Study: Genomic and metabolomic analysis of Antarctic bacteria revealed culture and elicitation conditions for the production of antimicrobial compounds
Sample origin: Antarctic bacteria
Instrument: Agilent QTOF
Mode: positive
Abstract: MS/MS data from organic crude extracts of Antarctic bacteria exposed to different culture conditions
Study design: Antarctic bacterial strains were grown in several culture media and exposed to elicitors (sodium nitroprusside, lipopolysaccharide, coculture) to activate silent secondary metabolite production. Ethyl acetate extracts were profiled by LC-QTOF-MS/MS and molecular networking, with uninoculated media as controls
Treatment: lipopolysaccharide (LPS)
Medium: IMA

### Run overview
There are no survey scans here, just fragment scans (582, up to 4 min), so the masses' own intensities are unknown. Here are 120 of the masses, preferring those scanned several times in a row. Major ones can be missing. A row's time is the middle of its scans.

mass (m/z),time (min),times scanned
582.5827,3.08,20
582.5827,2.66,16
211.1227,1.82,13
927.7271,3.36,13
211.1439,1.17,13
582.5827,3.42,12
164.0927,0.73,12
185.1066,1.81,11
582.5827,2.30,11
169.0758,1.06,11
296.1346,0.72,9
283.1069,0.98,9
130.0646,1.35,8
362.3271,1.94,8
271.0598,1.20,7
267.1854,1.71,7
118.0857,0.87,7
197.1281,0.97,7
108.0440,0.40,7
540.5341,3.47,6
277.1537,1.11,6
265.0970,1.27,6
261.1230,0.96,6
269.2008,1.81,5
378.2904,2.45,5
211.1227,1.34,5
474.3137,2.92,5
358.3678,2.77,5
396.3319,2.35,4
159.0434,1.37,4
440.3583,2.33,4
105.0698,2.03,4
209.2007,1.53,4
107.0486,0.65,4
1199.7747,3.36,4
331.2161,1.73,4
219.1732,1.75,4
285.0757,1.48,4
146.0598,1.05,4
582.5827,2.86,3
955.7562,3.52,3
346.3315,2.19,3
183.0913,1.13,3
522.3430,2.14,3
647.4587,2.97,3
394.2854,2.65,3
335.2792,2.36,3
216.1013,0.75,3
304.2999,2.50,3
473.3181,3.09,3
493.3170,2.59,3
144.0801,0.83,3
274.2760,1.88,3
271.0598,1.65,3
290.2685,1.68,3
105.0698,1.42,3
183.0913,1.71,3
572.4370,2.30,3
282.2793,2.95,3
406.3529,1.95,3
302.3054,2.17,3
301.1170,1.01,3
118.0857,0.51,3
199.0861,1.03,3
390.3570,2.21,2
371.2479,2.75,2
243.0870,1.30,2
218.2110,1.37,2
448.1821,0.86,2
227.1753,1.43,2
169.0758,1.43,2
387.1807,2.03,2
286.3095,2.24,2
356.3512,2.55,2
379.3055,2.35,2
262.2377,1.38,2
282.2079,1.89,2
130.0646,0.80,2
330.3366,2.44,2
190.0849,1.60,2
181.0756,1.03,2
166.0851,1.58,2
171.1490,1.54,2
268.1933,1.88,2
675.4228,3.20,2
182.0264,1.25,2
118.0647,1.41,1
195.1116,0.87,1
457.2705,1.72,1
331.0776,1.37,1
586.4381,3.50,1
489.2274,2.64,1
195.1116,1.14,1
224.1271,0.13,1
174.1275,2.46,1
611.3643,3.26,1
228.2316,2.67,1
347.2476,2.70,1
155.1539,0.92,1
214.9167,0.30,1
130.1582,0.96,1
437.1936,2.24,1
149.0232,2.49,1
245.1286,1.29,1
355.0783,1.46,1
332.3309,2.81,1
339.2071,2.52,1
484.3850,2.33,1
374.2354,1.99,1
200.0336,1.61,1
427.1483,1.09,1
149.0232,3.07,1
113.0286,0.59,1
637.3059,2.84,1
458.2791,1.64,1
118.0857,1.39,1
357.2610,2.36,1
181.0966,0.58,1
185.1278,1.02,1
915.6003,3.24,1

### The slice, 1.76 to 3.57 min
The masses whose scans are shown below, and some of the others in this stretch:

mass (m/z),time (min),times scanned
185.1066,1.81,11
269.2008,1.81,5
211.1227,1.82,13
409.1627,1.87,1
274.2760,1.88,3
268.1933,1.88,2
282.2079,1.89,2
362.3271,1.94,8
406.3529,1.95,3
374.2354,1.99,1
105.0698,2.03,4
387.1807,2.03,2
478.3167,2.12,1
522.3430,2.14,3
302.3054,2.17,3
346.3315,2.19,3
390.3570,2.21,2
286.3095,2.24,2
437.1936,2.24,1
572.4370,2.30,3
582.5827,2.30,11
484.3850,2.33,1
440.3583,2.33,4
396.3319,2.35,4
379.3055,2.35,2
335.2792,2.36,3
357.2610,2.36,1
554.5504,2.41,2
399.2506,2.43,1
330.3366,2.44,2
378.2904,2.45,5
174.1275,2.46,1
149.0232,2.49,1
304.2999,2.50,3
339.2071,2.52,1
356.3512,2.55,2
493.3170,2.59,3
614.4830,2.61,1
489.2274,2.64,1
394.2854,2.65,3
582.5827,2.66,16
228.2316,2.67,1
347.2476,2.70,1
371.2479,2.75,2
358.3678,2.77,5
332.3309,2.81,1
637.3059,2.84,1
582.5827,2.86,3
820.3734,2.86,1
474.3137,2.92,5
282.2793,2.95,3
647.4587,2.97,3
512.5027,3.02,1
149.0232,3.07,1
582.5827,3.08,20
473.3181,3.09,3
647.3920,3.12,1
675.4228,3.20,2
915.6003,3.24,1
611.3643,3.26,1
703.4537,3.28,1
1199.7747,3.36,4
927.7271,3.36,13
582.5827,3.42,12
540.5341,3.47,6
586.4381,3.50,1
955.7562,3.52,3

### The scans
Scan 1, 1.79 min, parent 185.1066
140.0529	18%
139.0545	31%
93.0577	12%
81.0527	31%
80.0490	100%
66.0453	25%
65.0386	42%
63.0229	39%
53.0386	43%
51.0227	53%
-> Ion C12H13N2+, likely [M+H]+ of C12H12N2; structure open.
Fragment ions: 51.0227 C4H3+ | 53.0386 C4H5+ | 63.0229 C5H3+ | 65.0386 C5H5+ | 80.0490 C5H6N+ | 139.0545 C11H7+ (CH6N2 lost)

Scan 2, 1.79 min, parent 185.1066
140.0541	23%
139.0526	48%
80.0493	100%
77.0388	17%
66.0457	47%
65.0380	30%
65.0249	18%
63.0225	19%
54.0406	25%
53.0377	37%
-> Ion C12H13N2+, likely [M+H]+ of C12H12N2; structure open.
Fragment ions: 53.0377 C4H5+ | 63.0225 C5H3+ | 65.0380 C5H5+ | 77.0388 C6H5+ | 80.0493 C5H6N+ | 139.0526 C11H7+ (CH6N2 lost)

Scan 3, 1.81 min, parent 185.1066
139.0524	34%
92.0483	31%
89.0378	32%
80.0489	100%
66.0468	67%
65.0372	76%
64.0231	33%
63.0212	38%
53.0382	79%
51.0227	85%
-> Ion C12H13N2+, likely [M+H]+ of C12H12N2; structure open.
Fragment ions: 51.0227 C4H3+ | 53.0382 C4H5+ | 63.0212 C5H3+ | 65.0372 C5H5+ | 80.0489 C5H6N+ | 89.0378 C7H5+ (C5H8N2 lost) | 92.0483 C6H6N+ (C6H7N lost) | 139.0524 C11H7+ (CH6N2 lost)

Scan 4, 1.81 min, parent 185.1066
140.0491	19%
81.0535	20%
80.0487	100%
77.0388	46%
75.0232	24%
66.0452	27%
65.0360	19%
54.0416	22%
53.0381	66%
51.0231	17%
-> Ion C12H13N2+, likely [M+H]+ of C12H12N2; structure open.
Fragment ions: 51.0231 C4H3+ | 53.0381 C4H5+ | 77.0388 C6H5+ | 80.0487 C5H6N+ | 140.0491 C10H6N+ (C2H7N lost)

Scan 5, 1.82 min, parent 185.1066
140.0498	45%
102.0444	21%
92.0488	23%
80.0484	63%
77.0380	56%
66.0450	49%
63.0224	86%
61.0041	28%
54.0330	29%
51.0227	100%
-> Ion C12H13N2+, likely [M+H]+ of C12H12N2; structure open.
Fragment ions: 51.0227 C4H3+ | 54.0330 C3H4N+ | 63.0224 C5H3+ | 77.0380 C6H5+ | 80.0484 C5H6N+ | 92.0488 C6H6N+ (C6H7N lost) | 140.0498 C10H6N+ (C2H7N lost)
Candidates for C12H12N2 [M+H]+, with the chance of each: 2-N-phenylbenzene-1,2-diamine, Nc1ccccc1Nc1ccccc1 0.09 | N-Phenyl-1,4-benzenediamine, Nc1ccc(Nc2ccccc2)cc1 0.07 | other 0.84

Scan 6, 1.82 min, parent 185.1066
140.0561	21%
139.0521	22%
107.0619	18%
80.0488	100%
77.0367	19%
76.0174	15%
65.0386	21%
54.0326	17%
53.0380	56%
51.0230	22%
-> Ion C12H13N2+, likely [M+H]+ of C12H12N2; structure open.
Fragment ions: 51.0230 C4H3+ | 53.0380 C4H5+ | 54.0326 C3H4N+ | 65.0386 C5H5+ | 77.0367 C6H5+ | 80.0488 C5H6N+ | 139.0521 C11H7+ (CH6N2 lost)

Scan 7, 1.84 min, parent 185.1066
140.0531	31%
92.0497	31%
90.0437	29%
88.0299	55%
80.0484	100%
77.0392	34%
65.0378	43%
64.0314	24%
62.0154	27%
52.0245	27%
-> Ion C12H13N2+, likely [M+H]+ of C12H12N2; structure open.
Fragment ions: 65.0378 C5H5+ | 77.0392 C6H5+ | 80.0484 C5H6N+ | 92.0497 C6H6N+ (C6H7N lost)

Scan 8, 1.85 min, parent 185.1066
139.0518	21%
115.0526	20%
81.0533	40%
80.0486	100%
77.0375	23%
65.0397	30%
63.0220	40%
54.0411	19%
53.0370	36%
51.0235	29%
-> Ion C12H13N2+, likely [M+H]+ of C12H12N2; structure open.
Fragment ions: 51.0235 C4H3+ | 53.0370 C4H5+ | 63.0220 C5H3+ | 65.0397 C5H5+ | 77.0375 C6H5+ | 80.0486 C5H6N+ | 115.0526 C9H7+ (C3H6N2 lost)

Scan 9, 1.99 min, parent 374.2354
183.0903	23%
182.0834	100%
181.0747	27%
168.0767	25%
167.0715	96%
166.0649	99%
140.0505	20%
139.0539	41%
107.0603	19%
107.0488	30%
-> No annotation.

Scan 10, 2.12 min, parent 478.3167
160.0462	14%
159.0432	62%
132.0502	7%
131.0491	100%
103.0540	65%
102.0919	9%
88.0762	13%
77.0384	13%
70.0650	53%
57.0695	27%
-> Fragments with one fitting formula: 103.0540 C8H7+, 88.0762 C4H10NO+, 70.0650 C4H8N+, 57.0695 C4H9+. Possible markers: 70.0650 (proline immonium).

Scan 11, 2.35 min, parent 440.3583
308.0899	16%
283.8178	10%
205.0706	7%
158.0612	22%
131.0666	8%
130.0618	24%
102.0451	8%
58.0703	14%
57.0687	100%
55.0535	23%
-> Tentatively CCCCCCCCCCOCCOCCOCCOCCOCCOCCO or a related isomer (C22H46O7, [M+NH4]+). A better scan would help confirm this.
Fragment ions: 55.0535 C4H7+ | 57.0687 C4H9+

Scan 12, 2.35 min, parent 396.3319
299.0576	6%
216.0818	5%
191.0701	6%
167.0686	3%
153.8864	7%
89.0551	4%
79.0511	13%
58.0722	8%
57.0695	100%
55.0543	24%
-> Tentative composition C20H46NO6+.
Fragment ions: 55.0543 C4H7+ | 57.0695 C4H9+
Candidates for C20H42O6 [M+NH4]+, with the chance of each: 2-[2-[2-[2-(2-decoxyethoxy)ethoxy]ethoxy]ethoxy]ethanol, CCCCCCCCCCOCCOCCOCCOCCOCCO 0.16 | CCCCC(CC)CCCOCCOCCOCCOCCOCCO 0.06 | CCCCCCC(C)CCOCCOCCOCCOCCOCCO 0.04 | other 0.74

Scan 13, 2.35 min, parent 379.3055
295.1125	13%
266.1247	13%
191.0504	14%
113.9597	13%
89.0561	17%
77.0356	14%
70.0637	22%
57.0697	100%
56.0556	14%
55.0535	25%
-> Fragments with one fitting formula: 70.0637 C4H8N+, 57.0697 C4H9+, 55.0535 C4H7+. Possible markers: 70.0637 (proline immonium). Formula candidates: C21H39N4O2+, score 0.16.

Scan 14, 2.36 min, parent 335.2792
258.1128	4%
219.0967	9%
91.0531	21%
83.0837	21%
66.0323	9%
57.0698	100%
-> Ion C18H39O5+, likely [M+H]+ of C18H38O5; structure open. Likely class: Organooxygen compounds. A better scan would help confirm this.
Fragment ions: 57.0698 C4H9+ | 83.0837 C6H11+ | 91.0531 C7H7+
Candidates for C18H38O5 [M+H]+, with the chance of each: 2-[2-[2-(2-decoxyethoxy)ethoxy]ethoxy]ethanol, CCCCCCCCCCOCCOCCOCCOCCO 0.42 | 2-[2-[2-[2-(3-methylnonoxy)ethoxy]ethoxy]ethoxy]ethanol, CCCCCCC(C)CCOCCOCCOCCOCCO 0.05 | other 0.53

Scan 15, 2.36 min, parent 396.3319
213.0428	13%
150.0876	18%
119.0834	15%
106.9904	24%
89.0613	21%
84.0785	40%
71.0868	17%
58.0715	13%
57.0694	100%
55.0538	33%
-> Ion C20H46NO6+, likely [M+NH4]+ of C20H42O6; structure open. Likely class: Organooxygen compounds. A better scan would help confirm this.
Fragment ions: 55.0538 C4H7+ | 57.0694 C4H9+ | 71.0868 C5H11+
Candidates for C20H42O6 [M+NH4]+, with the chance of each: 2-[2-[2-[2-(2-decoxyethoxy)ethoxy]ethoxy]ethoxy]ethanol, CCCCCCCCCCOCCOCCOCCOCCOCCO 0.27 | CCCCCCC(C)CCOCCOCCOCCOCCOCCO 0.04 | other 0.69

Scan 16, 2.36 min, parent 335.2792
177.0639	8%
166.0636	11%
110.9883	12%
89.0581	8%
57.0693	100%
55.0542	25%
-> Ion C18H39O5+, likely [M+H]+ of C18H38O5; structure open. Likely class: Organooxygen compounds.
Fragment ions: 55.0542 C4H7+ | 57.0693 C4H9+
Candidates for C18H38O5 [M+H]+, with the chance of each: 2-[2-[2-(2-decoxyethoxy)ethoxy]ethoxy]ethanol, CCCCCCCCCCOCCOCCOCCOCCO 0.18 | 1-[2-[2-[2-(2-butoxyethoxy)ethoxy]ethoxy]ethoxy]hexane, CCCCCCOCCOCCOCCOCCOCCCC 0.05 | 2-[2-[2-[2-(4-methylnonoxy)ethoxy]ethoxy]ethoxy]ethanol, CCCCCC(C)CCCOCCOCCOCCOCCO 0.03 | other 0.74

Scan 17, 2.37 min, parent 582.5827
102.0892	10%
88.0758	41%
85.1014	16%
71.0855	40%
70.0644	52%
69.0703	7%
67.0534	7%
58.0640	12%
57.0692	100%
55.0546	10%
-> Formula candidates: C37H76NO3+, score 0.62. If right, neutral C37H75NO3, [M+H]+. Assuming C37H76NO3+: peaks explained: 88.0758 C4H10NO+, 85.1014 C6H13+, 71.0855 C5H11+, 70.0644 C4H8N+, 69.0703 C5H9+, 67.0534 C5H7+, 58.0640 C3H8N+, 57.0692 C4H9+, 55.0546 C4H7+.

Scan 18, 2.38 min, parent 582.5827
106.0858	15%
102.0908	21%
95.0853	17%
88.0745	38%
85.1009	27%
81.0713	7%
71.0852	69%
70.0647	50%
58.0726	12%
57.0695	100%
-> Formula candidates: C37H76NO3+, score 0.50. If right, neutral C37H75NO3, [M+H]+. Assuming C37H76NO3+: assigned product ions: 106.0858 C4H12NO2+, 102.0908 C5H12NO+, 95.0853 C7H11+, 88.0745 C4H10NO+, 85.1009 C6H13+, 71.0852 C5H11+, 70.0647 C4H8N+, 57.0695 C4H9+.

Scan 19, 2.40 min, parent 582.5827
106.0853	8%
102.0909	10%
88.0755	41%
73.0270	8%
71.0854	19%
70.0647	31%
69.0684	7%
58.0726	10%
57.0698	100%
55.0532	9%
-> Formula candidates: C37H76NO3+, score 0.61. If right, neutral C37H75NO3, [M+H]+. Assuming C37H76NO3+: assigned product ions: 106.0853 C4H12NO2+, 102.0909 C5H12NO+, 88.0755 C4H10NO+, 73.0270 C3H5O2+, 71.0854 C5H11+, 70.0647 C4H8N+, 69.0684 C5H9+, 57.0698 C4H9+, 55.0532 C4H7+.

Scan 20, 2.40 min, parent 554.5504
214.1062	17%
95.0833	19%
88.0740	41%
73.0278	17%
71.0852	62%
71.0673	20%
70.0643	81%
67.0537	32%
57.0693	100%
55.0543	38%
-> Tentative composition C35H72NO3+.
Fragment ions: 55.0543 C4H7+ | 57.0693 C4H9+ | 67.0537 C5H7+ | 71.0852 C5H11+ | 73.0278 C3H5O2+

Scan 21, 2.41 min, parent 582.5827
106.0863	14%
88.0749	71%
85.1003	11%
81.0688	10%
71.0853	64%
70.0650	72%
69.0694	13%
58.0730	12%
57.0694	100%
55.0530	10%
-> Formula candidates: C37H76NO3+, score 0.60. If right, neutral C37H75NO3, [M+H]+. Assuming C37H76NO3+: assigned product ions: 106.0863 C4H12NO2+, 88.0749 C4H10NO+, 85.1003 C6H13+, 81.0688 C6H9+, 71.0853 C5H11+, 70.0650 C4H8N+, 69.0694 C5H9+, 57.0694 C4H9+, 55.0530 C4H7+.

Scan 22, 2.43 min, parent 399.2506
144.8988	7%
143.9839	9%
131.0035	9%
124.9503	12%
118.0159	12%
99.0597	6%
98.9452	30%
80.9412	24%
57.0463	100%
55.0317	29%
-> The ion is C18H40O7P+. A better scan would help confirm this. Some main peaks are unassigned, so the spectrum may be mixed.

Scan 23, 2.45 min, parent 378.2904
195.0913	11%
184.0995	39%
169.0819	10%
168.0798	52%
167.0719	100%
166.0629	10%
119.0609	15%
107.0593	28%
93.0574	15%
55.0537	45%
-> Fragments with one fitting formula: 55.0537 C4H7+. Formula candidates: C25H36N3+, score 0.11.

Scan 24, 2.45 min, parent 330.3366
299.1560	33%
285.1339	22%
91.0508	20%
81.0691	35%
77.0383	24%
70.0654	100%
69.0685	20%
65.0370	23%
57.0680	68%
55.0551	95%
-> Tentative composition C20H44NO2+.
Fragment ions: 55.0551 C4H7+ | 57.0680 C4H9+ | 65.0370 C5H5+ | 69.0685 C5H9+ | 70.0654 C4H8N+ | 81.0691 C6H9+
Candidates for C20H40O2 [M+NH4]+, with the chance of each: ethyl stearate, CCCCCCCCCCCCCCCCCC(=O)OCC 0.25 | hexyl tetradecanoate, CCCCCCCCCCCCCC(=O)OCCCCCC 0.07 | Butyl palmitate, CCCCCCCCCCCCCCCC(=O)OCCCC 0.07 | Decyl decanoate, CCCCCCCCCCOC(=O)CCCCCCCCC 0.05 | dodecyl octanoate, CCCCCCCCCCCCOC(=O)CCCCCCC 0.04 | other 0.52

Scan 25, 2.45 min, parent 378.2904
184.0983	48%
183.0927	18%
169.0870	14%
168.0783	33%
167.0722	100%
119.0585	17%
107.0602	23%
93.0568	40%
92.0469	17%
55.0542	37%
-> Fragments with one fitting formula: 55.0542 C4H7+.

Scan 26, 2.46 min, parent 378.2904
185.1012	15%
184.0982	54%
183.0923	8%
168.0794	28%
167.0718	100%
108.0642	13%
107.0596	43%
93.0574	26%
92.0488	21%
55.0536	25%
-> Fragments with one fitting formula: 55.0536 C4H7+. Formula candidates: C25H36N3+, score 0.13.

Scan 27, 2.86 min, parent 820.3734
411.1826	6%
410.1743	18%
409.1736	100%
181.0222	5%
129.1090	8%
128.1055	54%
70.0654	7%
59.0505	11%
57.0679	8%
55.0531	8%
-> Fragments with one fitting formula: 70.0654 C4H8N+, 59.0505 C3H7O+, 55.0531 C4H7+.

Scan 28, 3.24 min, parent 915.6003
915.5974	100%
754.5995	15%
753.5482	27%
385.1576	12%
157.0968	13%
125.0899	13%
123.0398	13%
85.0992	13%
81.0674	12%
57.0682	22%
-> Losses from the precursor: C6H10O5 to 753.5482. Fragments with one fitting formula: 57.0682 C4H9+.

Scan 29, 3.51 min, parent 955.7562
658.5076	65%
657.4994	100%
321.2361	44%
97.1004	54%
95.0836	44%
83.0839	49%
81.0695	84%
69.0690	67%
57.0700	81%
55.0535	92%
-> Ion C57H104NaO9+, likely [M+Na]+ of C57H104O9; structure open. Likely class: Glycerolipids. A better scan would help confirm this.
Fragment ions: 55.0535 C4H7+ | 57.0700 C4H9+ | 69.0690 C5H9+ | 81.0695 C6H9+ | 83.0839 C6H11+ | 97.1004 C7H13+ | 321.2361 C18H34NaO3+ | 657.4994 C39H70NaO6+

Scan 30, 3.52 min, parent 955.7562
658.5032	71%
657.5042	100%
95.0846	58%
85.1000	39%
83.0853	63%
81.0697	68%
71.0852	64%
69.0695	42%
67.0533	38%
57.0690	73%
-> Ion C57H104NaO9+, likely [M+Na]+ of C57H104O9; structure open. Likely class: Glycerolipids. A better scan would help confirm this.
Fragment ions: 57.0690 C4H9+ | 67.0533 C5H7+ | 69.0695 C5H9+ | 71.0852 C5H11+ | 81.0697 C6H9+ | 83.0853 C6H11+ | 85.1000 C6H13+ | 95.0846 C7H11+

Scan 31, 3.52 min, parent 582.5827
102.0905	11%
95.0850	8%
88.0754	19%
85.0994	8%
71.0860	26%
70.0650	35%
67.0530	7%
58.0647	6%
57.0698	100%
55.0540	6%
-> Formula candidates: C37H76NO3+, score 0.52. If right, neutral C37H75NO3, [M+H]+. Assuming C37H76NO3+: fragments: 102.0905 C5H12NO+, 95.0850 C7H11+, 88.0754 C4H10NO+, 85.0994 C6H13+, 71.0860 C5H11+, 70.0650 C4H8N+, 67.0530 C5H7+, 58.0647 C3H8N+, 57.0698 C4H9+, 55.0540 C4H7+.

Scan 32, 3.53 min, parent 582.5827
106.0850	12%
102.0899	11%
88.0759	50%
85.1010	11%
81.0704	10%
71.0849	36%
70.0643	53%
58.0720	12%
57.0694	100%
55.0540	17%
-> Formula candidates: C37H76NO3+, score 0.61. If right, neutral C37H75NO3, [M+H]+. Assuming C37H76NO3+: assigned ions: 106.0850 C4H12NO2+, 102.0899 C5H12NO+, 88.0759 C4H10NO+, 85.1010 C6H13+, 81.0704 C6H9+, 71.0849 C5H11+, 70.0643 C4H8N+, 57.0694 C4H9+, 55.0540 C4H7+.

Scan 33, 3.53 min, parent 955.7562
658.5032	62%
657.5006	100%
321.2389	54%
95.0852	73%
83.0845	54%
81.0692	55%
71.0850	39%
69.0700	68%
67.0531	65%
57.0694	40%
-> Ion C57H104NaO9+, likely [M+Na]+ of C57H104O9; structure open. Likely class: Glycerolipids. A better scan would help confirm this.
Fragment ions: 57.0694 C4H9+ | 69.0700 C5H9+ | 71.0850 C5H11+ | 81.0692 C6H9+ | 83.0845 C6H11+ | 95.0852 C7H11+

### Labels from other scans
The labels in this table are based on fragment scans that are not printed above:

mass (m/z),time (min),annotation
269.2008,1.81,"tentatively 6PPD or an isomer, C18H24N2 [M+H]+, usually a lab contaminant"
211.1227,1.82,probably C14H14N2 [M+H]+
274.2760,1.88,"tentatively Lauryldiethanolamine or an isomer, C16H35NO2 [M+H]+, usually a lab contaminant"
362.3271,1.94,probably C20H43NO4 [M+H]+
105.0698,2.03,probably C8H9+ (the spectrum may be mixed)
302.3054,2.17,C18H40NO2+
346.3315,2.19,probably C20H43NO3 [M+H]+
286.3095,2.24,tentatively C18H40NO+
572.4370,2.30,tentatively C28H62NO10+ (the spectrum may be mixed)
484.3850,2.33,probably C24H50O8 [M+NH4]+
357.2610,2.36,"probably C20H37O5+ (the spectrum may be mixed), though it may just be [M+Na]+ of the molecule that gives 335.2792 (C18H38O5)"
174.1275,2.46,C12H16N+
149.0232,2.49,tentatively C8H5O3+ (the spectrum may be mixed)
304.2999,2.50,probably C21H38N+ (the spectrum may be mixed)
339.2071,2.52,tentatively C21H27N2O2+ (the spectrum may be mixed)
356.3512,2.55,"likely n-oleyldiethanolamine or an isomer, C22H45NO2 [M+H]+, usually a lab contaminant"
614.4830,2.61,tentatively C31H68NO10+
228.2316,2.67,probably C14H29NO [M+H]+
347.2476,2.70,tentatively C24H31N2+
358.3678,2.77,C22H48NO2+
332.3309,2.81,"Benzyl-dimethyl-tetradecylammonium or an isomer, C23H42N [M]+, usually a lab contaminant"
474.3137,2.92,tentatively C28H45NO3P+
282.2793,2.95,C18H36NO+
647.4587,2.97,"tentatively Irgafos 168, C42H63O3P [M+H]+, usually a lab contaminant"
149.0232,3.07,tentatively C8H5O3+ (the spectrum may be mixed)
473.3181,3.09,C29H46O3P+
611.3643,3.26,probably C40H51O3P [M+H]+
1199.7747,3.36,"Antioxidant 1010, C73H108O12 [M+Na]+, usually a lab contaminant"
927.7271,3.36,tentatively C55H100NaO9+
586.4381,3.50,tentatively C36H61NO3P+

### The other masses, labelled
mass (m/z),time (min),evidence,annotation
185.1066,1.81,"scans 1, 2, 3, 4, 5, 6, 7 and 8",probably C12H12N2 [M+H]+
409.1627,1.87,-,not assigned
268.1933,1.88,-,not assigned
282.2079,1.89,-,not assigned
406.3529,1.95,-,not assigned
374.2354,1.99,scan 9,not assigned
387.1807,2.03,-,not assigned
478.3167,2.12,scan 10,not assigned
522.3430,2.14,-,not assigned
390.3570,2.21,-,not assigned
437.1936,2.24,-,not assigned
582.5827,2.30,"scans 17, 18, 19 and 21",not assigned
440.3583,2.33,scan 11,"tentatively CCCCCCCCCCOCCOCCOCCOCCOCCOCCO or an isomer, C22H46O7 [M+NH4]+, usually a lab contaminant"
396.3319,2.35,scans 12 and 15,probably C20H42O6 [M+NH4]+
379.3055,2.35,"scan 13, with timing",probably [M+H]+ of the molecule that gives 396.3319 (C20H42O6)
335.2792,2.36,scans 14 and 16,probably C18H38O5 [M+H]+
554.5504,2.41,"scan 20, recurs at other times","tentatively C35H72NO3+ (perhaps background, or a peak's tail)"
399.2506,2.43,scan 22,probably C18H40O7P+ (the spectrum may be mixed)
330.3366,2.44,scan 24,tentatively C20H44NO2+
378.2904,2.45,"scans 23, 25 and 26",not assigned
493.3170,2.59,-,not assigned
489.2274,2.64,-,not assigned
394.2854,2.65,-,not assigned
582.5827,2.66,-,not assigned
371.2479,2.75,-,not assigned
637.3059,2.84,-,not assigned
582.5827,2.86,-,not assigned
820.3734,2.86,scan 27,not assigned
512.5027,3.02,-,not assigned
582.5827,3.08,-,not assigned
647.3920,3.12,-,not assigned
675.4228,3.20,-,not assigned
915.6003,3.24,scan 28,not assigned
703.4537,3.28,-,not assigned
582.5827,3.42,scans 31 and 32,not assigned
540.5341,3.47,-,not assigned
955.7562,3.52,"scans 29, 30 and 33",probably C57H104O9 [M+Na]+

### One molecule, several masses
- At 2.35 min, 2 masses probably come from one molecule, C20H42O6: 396.3319 [M+NH4]+ and 379.3055 [M+H]+.